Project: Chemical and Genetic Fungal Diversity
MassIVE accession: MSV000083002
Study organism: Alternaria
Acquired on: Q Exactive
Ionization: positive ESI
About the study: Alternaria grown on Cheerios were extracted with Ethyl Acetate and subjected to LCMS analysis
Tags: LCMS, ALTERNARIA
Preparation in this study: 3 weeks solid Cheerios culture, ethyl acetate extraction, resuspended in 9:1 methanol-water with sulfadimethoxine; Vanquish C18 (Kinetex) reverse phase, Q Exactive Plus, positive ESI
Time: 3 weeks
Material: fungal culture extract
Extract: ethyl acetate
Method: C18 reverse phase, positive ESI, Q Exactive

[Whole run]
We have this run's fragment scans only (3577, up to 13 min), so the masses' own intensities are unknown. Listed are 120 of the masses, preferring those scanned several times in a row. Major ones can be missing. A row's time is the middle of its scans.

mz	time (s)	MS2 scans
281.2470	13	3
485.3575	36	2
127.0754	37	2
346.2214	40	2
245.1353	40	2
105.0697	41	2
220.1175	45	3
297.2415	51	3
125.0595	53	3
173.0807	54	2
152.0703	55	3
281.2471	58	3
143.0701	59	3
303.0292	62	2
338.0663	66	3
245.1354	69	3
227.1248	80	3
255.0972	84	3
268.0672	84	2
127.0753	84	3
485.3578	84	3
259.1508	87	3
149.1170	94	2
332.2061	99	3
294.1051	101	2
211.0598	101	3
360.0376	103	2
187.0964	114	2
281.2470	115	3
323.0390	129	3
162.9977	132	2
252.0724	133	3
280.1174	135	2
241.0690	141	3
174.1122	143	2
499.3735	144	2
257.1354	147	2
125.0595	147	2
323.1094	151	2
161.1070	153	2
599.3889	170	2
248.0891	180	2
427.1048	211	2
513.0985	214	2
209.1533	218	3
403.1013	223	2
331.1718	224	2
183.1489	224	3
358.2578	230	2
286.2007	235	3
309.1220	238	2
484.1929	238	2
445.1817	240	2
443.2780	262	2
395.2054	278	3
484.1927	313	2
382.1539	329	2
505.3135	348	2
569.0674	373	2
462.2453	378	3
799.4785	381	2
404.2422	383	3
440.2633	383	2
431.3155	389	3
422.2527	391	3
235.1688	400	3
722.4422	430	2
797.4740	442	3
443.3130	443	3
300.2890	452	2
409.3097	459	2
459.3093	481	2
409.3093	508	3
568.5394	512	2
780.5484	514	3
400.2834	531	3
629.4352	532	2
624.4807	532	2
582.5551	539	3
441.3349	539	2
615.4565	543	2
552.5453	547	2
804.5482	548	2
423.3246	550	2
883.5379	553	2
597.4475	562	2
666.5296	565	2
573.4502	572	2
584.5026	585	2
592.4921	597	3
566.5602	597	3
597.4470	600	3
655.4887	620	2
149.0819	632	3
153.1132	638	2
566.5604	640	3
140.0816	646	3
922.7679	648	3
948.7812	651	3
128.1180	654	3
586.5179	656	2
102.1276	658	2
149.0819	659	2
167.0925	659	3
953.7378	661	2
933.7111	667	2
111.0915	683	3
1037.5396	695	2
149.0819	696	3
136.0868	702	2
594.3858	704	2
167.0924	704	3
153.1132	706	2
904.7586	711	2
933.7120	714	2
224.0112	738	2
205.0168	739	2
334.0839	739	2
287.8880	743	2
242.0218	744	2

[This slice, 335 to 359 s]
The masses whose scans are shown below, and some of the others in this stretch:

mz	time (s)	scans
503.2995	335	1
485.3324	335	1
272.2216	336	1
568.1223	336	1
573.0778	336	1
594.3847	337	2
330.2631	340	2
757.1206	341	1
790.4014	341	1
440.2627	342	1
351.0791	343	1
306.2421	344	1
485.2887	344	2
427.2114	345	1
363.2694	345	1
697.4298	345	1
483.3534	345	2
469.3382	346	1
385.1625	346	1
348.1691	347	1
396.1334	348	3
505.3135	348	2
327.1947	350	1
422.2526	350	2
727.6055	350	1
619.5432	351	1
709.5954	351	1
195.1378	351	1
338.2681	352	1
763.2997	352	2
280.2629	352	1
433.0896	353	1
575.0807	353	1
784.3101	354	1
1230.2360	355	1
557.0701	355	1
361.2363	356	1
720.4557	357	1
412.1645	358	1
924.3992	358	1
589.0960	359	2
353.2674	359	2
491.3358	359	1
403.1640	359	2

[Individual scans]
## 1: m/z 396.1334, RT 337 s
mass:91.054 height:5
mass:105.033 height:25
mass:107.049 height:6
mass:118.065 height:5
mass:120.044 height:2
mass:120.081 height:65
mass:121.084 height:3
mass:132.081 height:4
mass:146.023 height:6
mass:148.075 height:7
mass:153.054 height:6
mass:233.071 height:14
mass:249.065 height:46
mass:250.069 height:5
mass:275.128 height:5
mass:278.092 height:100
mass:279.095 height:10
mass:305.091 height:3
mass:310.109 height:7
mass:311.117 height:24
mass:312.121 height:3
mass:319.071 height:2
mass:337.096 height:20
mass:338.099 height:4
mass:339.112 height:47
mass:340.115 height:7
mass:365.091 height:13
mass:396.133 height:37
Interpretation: Neutral formula C24H17N3O3 ([M+H]+); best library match 6'-methyl-3-phenylspiro[oxirane-2,7'-quinazolino[3,2-a][1,4]benzodiazepine]-5',13'-dione, SMILES CN1C(=O)c2ccccc2-n2c(nc3ccccc3c2=O)C12OC2c1ccccc1.
Assigned peaks:
- 396.133: precursor
- 365.091: C23H13N2O3+ (loss of CH5N)
- 339.112: C22H15N2O2+ (loss of C2H3NO)
- 337.096: C22H13N2O2+ (loss of C2H5NO)
- 311.117: C21H15N2O+ (loss of C3H3NO2)
- 278.092: C16H12N3O2+ (loss of C8H6O)
- 249.065: C15H9N2O2+ (loss of C9H9NO)
- 233.071: C15H9N2O+ (loss of C9H9NO2)
- 148.075: C9H10NO+
- 120.081: C8H10N+
- 118.065: C8H8N+
- 107.049: C7H7O+
- 105.033: C7H5O+ benzoyl

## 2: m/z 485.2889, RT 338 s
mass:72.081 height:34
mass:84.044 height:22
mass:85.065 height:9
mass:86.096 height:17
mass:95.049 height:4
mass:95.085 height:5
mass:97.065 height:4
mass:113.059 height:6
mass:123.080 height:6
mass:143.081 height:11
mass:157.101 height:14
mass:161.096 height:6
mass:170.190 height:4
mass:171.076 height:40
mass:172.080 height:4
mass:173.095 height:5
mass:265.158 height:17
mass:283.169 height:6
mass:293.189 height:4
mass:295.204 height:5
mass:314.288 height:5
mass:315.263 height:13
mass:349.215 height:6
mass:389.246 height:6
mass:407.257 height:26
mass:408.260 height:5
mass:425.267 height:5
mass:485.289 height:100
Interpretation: Low-mass fragments fit 171.076 C7H11N2O3+, 170.190 C11H24N+, 157.101 C12H13+, 143.081 C6H11N2O2+, 123.080 C8H11O+, 113.059 C6H9O2+, 97.065 C6H9O+, 95.085 C7H11+, 95.049 C6H7O+, 86.096 C5H12N+, 85.065 C5H9O+, 84.044 C4H6NO+, 72.081 C4H10N+. Candidate ion formulas, none certain: C22H41N6O4S+ 0.16.

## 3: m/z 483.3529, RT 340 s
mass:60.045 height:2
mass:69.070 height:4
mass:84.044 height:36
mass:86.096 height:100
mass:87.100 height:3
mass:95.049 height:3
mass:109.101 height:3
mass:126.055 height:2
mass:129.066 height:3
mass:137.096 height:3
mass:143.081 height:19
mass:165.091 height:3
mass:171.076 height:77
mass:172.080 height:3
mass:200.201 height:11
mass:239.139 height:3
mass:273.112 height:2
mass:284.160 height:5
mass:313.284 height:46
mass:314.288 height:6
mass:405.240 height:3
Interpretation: Ion formula probably C25H47N4O5+.
Assigned peaks:
- 313.284: C18H37N2O2+ (loss of C7H10N2O3)
- 284.160: C13H22N3O4+ (loss of C12H25NO)
- 200.201: C12H26NO+
- 171.076: C7H11N2O3+
- 143.081: C6H11N2O2+
- 86.096: C5H12N+
- 84.044: C4H6NO+

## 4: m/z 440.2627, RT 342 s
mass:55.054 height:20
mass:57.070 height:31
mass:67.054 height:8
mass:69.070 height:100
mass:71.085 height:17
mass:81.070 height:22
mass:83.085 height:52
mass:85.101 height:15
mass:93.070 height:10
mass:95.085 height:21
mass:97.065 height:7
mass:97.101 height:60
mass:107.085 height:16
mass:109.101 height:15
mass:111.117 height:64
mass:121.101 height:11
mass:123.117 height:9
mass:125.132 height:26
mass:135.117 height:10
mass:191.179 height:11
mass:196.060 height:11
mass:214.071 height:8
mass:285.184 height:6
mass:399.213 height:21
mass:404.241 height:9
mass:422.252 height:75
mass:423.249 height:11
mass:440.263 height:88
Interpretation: Ion formula C23H38NO7+; adduct and structure open.
Assigned peaks:
- 440.263: precursor
- 422.252: C23H36NO6+ (loss of H2O)
- 214.071: C9H12NO5+
- 196.060: C9H10NO4+
- 191.179: C14H23+
- 135.117: C10H15+
- 125.132: C9H17+
- 123.117: C9H15+
- 121.101: C9H13+
- 111.117: C8H15+
- 109.101: C8H13+
- 107.085: C8H11+
- 97.101: C7H13+
- 97.065: C6H9O+
- 95.085: C7H11+
- 93.070: C7H9+
- 85.101: C6H13+
- 83.085: C6H11+
- 81.070: C6H9+
- 71.085: C5H11+
- 69.070: C5H9+
- 67.054: C5H7+
- 57.070: C4H9+
- 55.054: C4H7+

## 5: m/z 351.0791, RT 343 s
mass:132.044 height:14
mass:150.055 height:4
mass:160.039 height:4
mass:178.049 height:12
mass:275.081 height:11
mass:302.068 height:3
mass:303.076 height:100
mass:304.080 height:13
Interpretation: C19H15N2O3S+; most likely C19H14N2O3S as [M+H]+. No structure assigned.
Assigned peaks:
- 303.076: C18H11N2O3+ (loss of CH4S)
- 275.081: C17H11N2O2+ (loss of C2H4OS)
- 178.049: C9H8NO3+ (loss of C10H7NS)
- 132.044: C8H6NO+

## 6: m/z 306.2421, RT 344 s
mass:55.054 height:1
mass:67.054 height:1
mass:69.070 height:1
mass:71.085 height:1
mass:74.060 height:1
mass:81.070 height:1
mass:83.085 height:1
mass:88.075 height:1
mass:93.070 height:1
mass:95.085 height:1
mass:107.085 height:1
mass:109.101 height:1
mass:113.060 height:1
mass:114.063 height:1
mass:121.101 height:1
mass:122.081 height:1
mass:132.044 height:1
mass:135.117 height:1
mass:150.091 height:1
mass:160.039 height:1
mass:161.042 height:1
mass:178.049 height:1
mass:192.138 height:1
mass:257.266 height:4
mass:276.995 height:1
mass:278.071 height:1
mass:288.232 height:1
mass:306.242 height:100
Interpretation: Ion formula C19H32NO2+; adduct and structure open.
Assigned peaks:
- 306.242: precursor
- 288.232: C19H30NO+ (loss of H2O)
- 192.138: C12H18NO+ (loss of C7H14O)
- 150.091: C9H12NO+ (loss of C10H20O)
- 135.117: C10H15+ (loss of C9H17NO2)
- 132.044: C8H6NO+
- 121.101: C9H13+ (loss of C10H19NO2)
- 113.060: C6H9O2+ (loss of C13H23N)
- 109.101: C8H13+ (loss of C11H19NO2)
- 107.085: C8H11+ (loss of C11H21NO2)
- 95.085: C7H11+
- 93.070: C7H9+
- 88.075: C4H10NO+
- 83.085: C6H11+
- 81.070: C6H9+
- 74.060: C3H8NO+
- 71.085: C5H11+
- 69.070: C5H9+
- 67.054: C5H7+
- 55.054: C4H7+

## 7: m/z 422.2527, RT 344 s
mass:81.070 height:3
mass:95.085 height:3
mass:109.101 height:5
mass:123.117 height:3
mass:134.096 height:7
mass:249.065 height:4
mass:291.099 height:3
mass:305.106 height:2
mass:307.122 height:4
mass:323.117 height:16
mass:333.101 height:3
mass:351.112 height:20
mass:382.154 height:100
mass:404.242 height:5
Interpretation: Ion formula C23H36NO6+; adduct and structure open. A better scan would help confirm this. Much of the strong signal is not assigned to this ion.

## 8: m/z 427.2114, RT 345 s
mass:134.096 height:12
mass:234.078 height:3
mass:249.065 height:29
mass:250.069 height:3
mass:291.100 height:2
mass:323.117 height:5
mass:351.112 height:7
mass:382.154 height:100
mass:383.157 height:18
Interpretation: Ion formula probably C25H31O6+. A better scan would help confirm this. Much of the strong signal is not assigned to this ion.

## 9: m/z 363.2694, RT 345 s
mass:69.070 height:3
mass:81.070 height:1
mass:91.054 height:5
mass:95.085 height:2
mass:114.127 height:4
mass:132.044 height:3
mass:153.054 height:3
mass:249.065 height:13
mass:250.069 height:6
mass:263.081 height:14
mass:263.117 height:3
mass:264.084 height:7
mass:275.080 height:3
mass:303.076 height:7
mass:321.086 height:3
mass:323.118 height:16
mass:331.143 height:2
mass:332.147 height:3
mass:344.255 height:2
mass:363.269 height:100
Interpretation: Low-mass fragments fit 153.054 C8H9O3+, 114.127 C7H16N+, 95.085 C7H11+, 91.054 C7H7+, 81.070 C6H9+, 69.070 C5H9+.

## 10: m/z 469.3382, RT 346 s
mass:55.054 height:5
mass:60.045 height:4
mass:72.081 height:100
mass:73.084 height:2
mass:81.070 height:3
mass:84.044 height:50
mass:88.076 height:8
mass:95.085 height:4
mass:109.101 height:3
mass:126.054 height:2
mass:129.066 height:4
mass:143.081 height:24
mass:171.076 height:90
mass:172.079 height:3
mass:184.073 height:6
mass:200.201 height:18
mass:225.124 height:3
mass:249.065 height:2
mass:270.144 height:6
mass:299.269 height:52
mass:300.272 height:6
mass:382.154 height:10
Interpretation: Ion formula probably C24H45N4O5+.
Assigned peaks:
- 299.269: C17H35N2O2+ (loss of C7H10N2O3)
- 270.144: C12H20N3O4+ (loss of C12H25NO)
- 200.201: C12H26NO+
- 171.076: C7H11N2O3+
- 143.081: C6H11N2O2+
- 88.076: C4H10NO+
- 84.044: C4H6NO+
- 72.081: C4H10N+
- 55.054: C4H7+
Chance of each structure for C24H44N4O5 [M+H]+:
- CCCCCCCCCCCC(=O)NC(=O)C(NC(=O)C(CCC(N)=O)NC(C)=O)C(C)C (in silico): 0.12
- something else: 0.88

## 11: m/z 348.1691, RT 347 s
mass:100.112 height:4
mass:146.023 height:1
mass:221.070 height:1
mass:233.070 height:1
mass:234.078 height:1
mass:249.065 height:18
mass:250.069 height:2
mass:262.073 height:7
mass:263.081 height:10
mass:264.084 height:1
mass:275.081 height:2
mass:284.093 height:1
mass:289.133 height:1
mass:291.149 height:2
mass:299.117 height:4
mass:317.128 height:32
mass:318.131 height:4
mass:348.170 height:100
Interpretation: C21H22N3O2+; most likely C21H21N3O2 as [M+H]+. No structure assigned.
Assigned peaks:
- 348.170: precursor
- 317.128: C20H17N2O2+ (loss of CH5N)
- 299.117: C20H15N2O+
- 291.149: C19H19N2O+ (loss of C2H3NO)
- 275.081: C17H11N2O2+ (loss of C4H11N)
- 263.081: C16H11N2O2+ (loss of C5H11N)
- 262.073: C16H10N2O2+•
- 249.065: C15H9N2O2+ (loss of C6H13N)
- 100.112: C6H14N+
Chance of each structure for C21H21N3O2 [M+H]+:
- CC(C)CC1c2nc3ccccc3c(=O)n2-c2ccccc2C(=O)N1C (in silico): 0.11
- something else: 0.89

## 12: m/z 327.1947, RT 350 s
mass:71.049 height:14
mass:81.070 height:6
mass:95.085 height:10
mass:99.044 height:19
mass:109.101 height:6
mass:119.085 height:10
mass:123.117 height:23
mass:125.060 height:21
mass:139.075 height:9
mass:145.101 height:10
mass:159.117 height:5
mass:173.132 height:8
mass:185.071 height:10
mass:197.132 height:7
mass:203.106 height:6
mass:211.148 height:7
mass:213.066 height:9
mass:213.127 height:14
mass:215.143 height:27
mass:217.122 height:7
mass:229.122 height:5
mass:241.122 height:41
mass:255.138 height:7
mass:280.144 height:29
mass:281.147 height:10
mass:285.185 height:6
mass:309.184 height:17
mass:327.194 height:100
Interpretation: Ion formula C21H27O3+; adduct and structure open.
Assigned peaks:
- 327.194: precursor
- 309.184: C21H25O2+ (loss of H2O)
- 285.185: C19H25O2+ (loss of C2H2O)
- 255.138: C17H19O2+ (loss of C4H8O)
- 241.122: C16H17O2+ (loss of C5H10O)
- 229.122: C15H17O2+ (loss of C6H10O)
- 217.122: C14H17O2+ (loss of C7H10O)
- 215.143: C15H19O+ (loss of C6H8O2)
- 213.127: C15H17O+ (loss of C6H10O2)
- 211.148: C16H19+ (loss of C5H8O3)
- 203.106: C13H15O2+ (loss of C8H12O)
- 197.132: C15H17+ (loss of C6H10O3)
- 173.132: C13H17+ (loss of C8H10O3)
- 159.117: C12H15+ (loss of C9H12O3)
- 145.101: C11H13+ (loss of C10H14O3)
- 139.075: C8H11O2+ (loss of C13H16O)
- 125.060: C7H9O2+
- 123.117: C9H15+
- 119.085: C9H11+
- 109.101: C8H13+
- 99.044: C5H7O2+
- 95.085: C7H11+
- 81.070: C6H9+
- 71.049: C4H7O+

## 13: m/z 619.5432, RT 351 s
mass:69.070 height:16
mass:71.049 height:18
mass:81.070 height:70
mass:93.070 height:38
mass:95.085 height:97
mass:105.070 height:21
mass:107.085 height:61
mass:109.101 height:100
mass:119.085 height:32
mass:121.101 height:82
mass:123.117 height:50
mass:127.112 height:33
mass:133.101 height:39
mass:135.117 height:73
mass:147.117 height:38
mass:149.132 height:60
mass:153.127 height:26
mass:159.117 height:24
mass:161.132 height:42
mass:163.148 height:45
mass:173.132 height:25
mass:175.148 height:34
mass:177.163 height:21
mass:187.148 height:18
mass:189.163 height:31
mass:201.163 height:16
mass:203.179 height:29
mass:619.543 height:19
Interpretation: Precursor ion composition C43H71O2+; no structure assigned.
Assigned peaks:
- 619.543: precursor
- 203.179: C15H23+
- 201.163: C15H21+
- 189.163: C14H21+
- 187.148: C14H19+
- 177.163: C13H21+
- 175.148: C13H19+
- 173.132: C13H17+
- 163.148: C12H19+
- 161.132: C12H17+
- 159.117: C12H15+
- 153.127: C10H17O+
- 149.132: C11H17+
- 147.117: C11H15+
- 135.117: C10H15+
- 133.101: C10H13+
- 127.112: C8H15O+
- 123.117: C9H15+
- 121.101: C9H13+
- 119.085: C9H11+
- 109.101: C8H13+
- 107.085: C8H11+
- 105.070: C8H9+
- 95.085: C7H11+
- 93.070: C7H9+
- 81.070: C6H9+
- 71.049: C4H7O+
- 69.070: C5H9+

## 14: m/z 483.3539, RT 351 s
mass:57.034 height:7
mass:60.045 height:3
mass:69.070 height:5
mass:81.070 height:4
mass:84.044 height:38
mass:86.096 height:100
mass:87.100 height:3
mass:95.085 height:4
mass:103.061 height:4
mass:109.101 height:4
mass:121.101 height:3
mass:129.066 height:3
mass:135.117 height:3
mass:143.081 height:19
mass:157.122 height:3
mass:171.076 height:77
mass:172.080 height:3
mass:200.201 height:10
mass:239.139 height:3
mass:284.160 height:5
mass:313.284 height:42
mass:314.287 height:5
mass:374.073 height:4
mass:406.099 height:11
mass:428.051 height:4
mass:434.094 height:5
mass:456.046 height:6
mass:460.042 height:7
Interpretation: Ion formula probably C25H47N4O5+.
Assigned peaks:
- 313.284: C18H37N2O2+ (loss of C7H10N2O3)
- 284.160: C13H22N3O4+ (loss of C12H25NO)
- 200.201: C12H26NO+
- 171.076: C7H11N2O3+
- 143.081: C6H11N2O2+
- 95.085: C7H11+
- 86.096: C5H12N+
- 84.044: C4H6NO+
- 69.070: C5H9+
- 57.034: C3H5O+

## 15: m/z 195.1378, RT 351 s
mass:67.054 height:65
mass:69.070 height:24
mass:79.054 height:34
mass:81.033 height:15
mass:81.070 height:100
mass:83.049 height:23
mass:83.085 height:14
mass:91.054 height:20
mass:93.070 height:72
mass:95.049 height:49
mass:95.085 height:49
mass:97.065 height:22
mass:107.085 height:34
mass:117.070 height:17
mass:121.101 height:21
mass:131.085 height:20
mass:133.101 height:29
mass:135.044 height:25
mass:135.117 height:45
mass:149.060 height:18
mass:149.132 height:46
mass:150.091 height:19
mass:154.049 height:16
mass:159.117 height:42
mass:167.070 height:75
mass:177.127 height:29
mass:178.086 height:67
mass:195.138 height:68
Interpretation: Ion formula C12H19O2+; adduct and structure open.
Assigned peaks:
- 195.138: precursor
- 177.127: C12H17O+ (loss of H2O)
- 159.117: C12H15+ (loss of 2 H2O)
- 149.132: C11H17+ (loss of CH2O2)
- 135.117: C10H15+ (loss of C2H4O2)
- 133.101: C10H13+ (loss of C2H6O2)
- 131.085: C10H11+
- 121.101: C9H13+ (loss of C3H6O2)
- 117.070: C9H9+
- 107.085: C8H11+ (loss of C4H8O2)
- 97.065: C6H9O+ (loss of C6H10O)
- 95.085: C7H11+ (loss of C5H8O2)
- 95.049: C6H7O+ (loss of C6H12O)
- 93.070: C7H9+ (loss of C5H10O2)
- 91.054: C7H7+ (loss of C5H12O2)
- 83.085: C6H11+ (loss of C6H8O2)
- 83.049: C5H7O+ (loss of C7H12O)
- 81.070: C6H9+ (loss of C6H10O2)
- 81.033: C5H5O+ (loss of C7H14O)
- 79.054: C6H7+ (loss of C6H12O2)
- 69.070: C5H9+ (loss of C7H10O2)
- 67.054: C5H7+ (loss of C7H12O2)

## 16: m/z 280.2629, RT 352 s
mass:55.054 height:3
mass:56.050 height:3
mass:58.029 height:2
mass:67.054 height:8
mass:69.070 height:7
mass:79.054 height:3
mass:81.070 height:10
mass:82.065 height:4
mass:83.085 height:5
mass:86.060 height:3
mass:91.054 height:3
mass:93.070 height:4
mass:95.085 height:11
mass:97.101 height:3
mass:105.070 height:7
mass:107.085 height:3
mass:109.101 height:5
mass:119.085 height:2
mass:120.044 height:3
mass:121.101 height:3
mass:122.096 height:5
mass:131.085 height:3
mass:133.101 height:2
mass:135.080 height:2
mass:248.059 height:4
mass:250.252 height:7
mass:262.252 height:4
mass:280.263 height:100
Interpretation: Ion formula C18H34NO+; adduct and structure open.
Assigned peaks:
- 280.263: precursor
- 262.252: C18H32N+ (loss of H2O)
- 250.252: C17H32N+ (loss of CH2O)
- 135.080: C9H11O+
- 133.101: C10H13+
- 131.085: C10H11+
- 122.096: C8H12N+ (loss of C10H22O)
- 121.101: C9H13+ (loss of C9H21NO)
- 119.085: C9H11+
- 109.101: C8H13+ (loss of C10H21NO)
- 107.085: C8H11+ (loss of C10H23NO)
- 105.070: C8H9+
- 97.101: C7H13+ (loss of C11H21NO)
- 95.085: C7H11+ (loss of C11H23NO)
- 93.070: C7H9+ (loss of C11H25NO)
- 91.054: C7H7+
- 86.060: C4H8NO+ (loss of C14H26)
- 83.085: C6H11+ (loss of C12H23NO)
- 82.065: C5H8N+ (loss of C13H26O)
- 81.070: C6H9+ (loss of C12H25NO)
- 79.054: C6H7+
- 69.070: C5H9+
- 67.054: C5H7+
- 58.029: C2H4NO+
- 56.050: C3H6N+
- 55.054: C4H7+

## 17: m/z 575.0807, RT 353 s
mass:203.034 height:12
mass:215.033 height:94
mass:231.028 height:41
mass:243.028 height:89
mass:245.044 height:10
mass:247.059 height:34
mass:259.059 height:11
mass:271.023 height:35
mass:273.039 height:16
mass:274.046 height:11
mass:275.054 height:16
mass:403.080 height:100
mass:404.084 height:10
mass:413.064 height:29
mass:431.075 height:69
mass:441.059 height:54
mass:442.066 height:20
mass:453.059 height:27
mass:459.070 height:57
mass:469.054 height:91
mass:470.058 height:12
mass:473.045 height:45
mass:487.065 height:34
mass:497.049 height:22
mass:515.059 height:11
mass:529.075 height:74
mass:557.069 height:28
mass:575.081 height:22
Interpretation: Ion formula C29H19O13+; adduct and structure open.
Assigned peaks:
- 575.081: precursor
- 557.069: C29H17O12+ (loss of H2O)
- 529.075: C28H17O11+ (loss of CH2O2)
- 515.059: C27H15O11+ (loss of C2H4O2)
- 487.065: C26H15O10+ (loss of C3H4O3)
- 459.070: C25H15O9+ (loss of C4H4O4)
- 442.066: C25H14O8+•
- 441.059: C25H13O8+ (loss of C4H6O5)
- 431.075: C24H15O8+ (loss of C5H4O5)
- 413.064: C24H13O7+ (loss of C5H6O6)
- 403.080: C23H15O7+ (loss of C6H4O6)
- 275.054: C14H11O6+
- 274.046: C14H10O6+•
- 273.039: C14H9O6+
- 259.059: C14H11O5+
- 247.059: C13H11O5+
- 245.044: C13H9O5+
- 243.028: C13H7O5+
- 231.028: C12H7O5+
- 215.033: C12H7O4+
- 203.034: C11H7O4+

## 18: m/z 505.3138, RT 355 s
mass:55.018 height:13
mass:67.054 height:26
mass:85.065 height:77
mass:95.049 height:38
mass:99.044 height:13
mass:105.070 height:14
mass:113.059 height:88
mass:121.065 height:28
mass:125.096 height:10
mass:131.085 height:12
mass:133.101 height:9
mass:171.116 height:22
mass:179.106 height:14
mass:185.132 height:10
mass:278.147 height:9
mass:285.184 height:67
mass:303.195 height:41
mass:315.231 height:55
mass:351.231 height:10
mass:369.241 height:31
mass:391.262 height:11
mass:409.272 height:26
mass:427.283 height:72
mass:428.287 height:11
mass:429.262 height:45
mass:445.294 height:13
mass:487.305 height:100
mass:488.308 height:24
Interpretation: Mass differences fit H2O to 487.305, C2H4O2 to 445.294. Candidate ion formulas, none certain: C29H45O7+ 0.89. Assuming C29H45O7+: fragment formulas: 487.305 C29H43O6+, 445.294 C27H41O5+, 429.262 C26H37O5+, 427.283 C27H39O4+, 409.272 C27H37O3+, 391.262 C27H35O2+, 369.241 C24H33O3+, 315.231 C21H31O2+, 303.195 C19H27O3+, 285.184 C19H25O2+, 185.132 C14H17+, 179.106 C11H15O2+, 171.116 C13H15+, 133.101 C10H13+, 131.085 C10H11+, 125.096 C8H13O+, 121.065 C8H9O+, 113.059 C6H9O2+, 105.070 C8H9+, 99.044 C5H7O2+, 95.049 C6H7O+, 85.065 C5H9O+, 67.054 C5H7+, 55.018 C3H3O+.

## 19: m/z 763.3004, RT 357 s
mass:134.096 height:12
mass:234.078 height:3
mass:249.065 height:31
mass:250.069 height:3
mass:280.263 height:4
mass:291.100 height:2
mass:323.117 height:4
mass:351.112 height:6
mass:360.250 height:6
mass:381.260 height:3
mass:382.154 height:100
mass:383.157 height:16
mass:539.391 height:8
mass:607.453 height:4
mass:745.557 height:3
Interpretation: Ion formula C48H39N6O4+; adduct and structure open.
Assigned peaks:
- 382.154: C24H20N3O2+
- 351.112: C23H15N2O2+
- 323.117: C22H15N2O+
- 249.065: C15H9N2O2+
- 134.096: C9H12N+

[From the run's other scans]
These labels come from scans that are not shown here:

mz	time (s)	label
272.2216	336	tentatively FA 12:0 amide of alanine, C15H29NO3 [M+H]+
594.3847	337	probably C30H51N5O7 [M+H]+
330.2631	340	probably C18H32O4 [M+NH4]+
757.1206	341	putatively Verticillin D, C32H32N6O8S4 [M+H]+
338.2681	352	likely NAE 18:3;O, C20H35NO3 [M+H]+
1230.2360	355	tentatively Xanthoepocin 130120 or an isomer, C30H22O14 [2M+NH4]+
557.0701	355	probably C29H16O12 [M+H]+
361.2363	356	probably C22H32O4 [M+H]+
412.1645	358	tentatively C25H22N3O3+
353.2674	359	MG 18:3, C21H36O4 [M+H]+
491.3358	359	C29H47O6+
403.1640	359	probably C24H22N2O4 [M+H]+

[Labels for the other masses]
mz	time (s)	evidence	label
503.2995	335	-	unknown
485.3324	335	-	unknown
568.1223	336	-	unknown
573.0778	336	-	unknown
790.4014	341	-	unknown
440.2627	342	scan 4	C23H38NO7+
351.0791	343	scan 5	probably C19H14N2O3S [M+H]+
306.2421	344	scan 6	C19H32NO2+
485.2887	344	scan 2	unknown
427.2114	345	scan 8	tentatively C25H31O6+ (the spectrum may be mixed)
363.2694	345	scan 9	unknown
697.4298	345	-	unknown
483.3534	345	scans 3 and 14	tentatively C25H47N4O5+
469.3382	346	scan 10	tentatively C24H45N4O5+
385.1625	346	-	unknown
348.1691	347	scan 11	probably C21H21N3O2 [M+H]+
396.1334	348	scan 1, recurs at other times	putatively 6'-methyl-3-phenylspiro[oxirane-2,7'-quinazolino[3,2-a][1,4]benzodiazepine]-5',13'-dione, C24H17N3O3 [M+H]+ (perhaps background, or a peak's tail)
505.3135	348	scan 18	unknown
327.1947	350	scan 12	C21H27O3+
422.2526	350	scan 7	probably C23H36NO6+ (the spectrum may be mixed)
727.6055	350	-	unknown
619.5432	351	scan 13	C43H71O2+
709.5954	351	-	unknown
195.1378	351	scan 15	C12H19O2+
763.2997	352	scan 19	C48H39N6O4+
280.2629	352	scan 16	C18H34NO+
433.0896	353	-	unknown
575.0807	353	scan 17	C29H19O13+
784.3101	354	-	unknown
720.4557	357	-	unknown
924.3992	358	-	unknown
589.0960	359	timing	probably [M+H-H2O]+ of the molecule that gives 1230.2360 (tentatively Xanthoepocin 130120 or an isomer)

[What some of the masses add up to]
- At 355 s, 2 masses probably come from one molecule, tentatively Xanthoepocin 130120 or an isomer (C30H22O14): 1230.2360 [2M+NH4]+ and 589.0960 [M+H-H2O]+.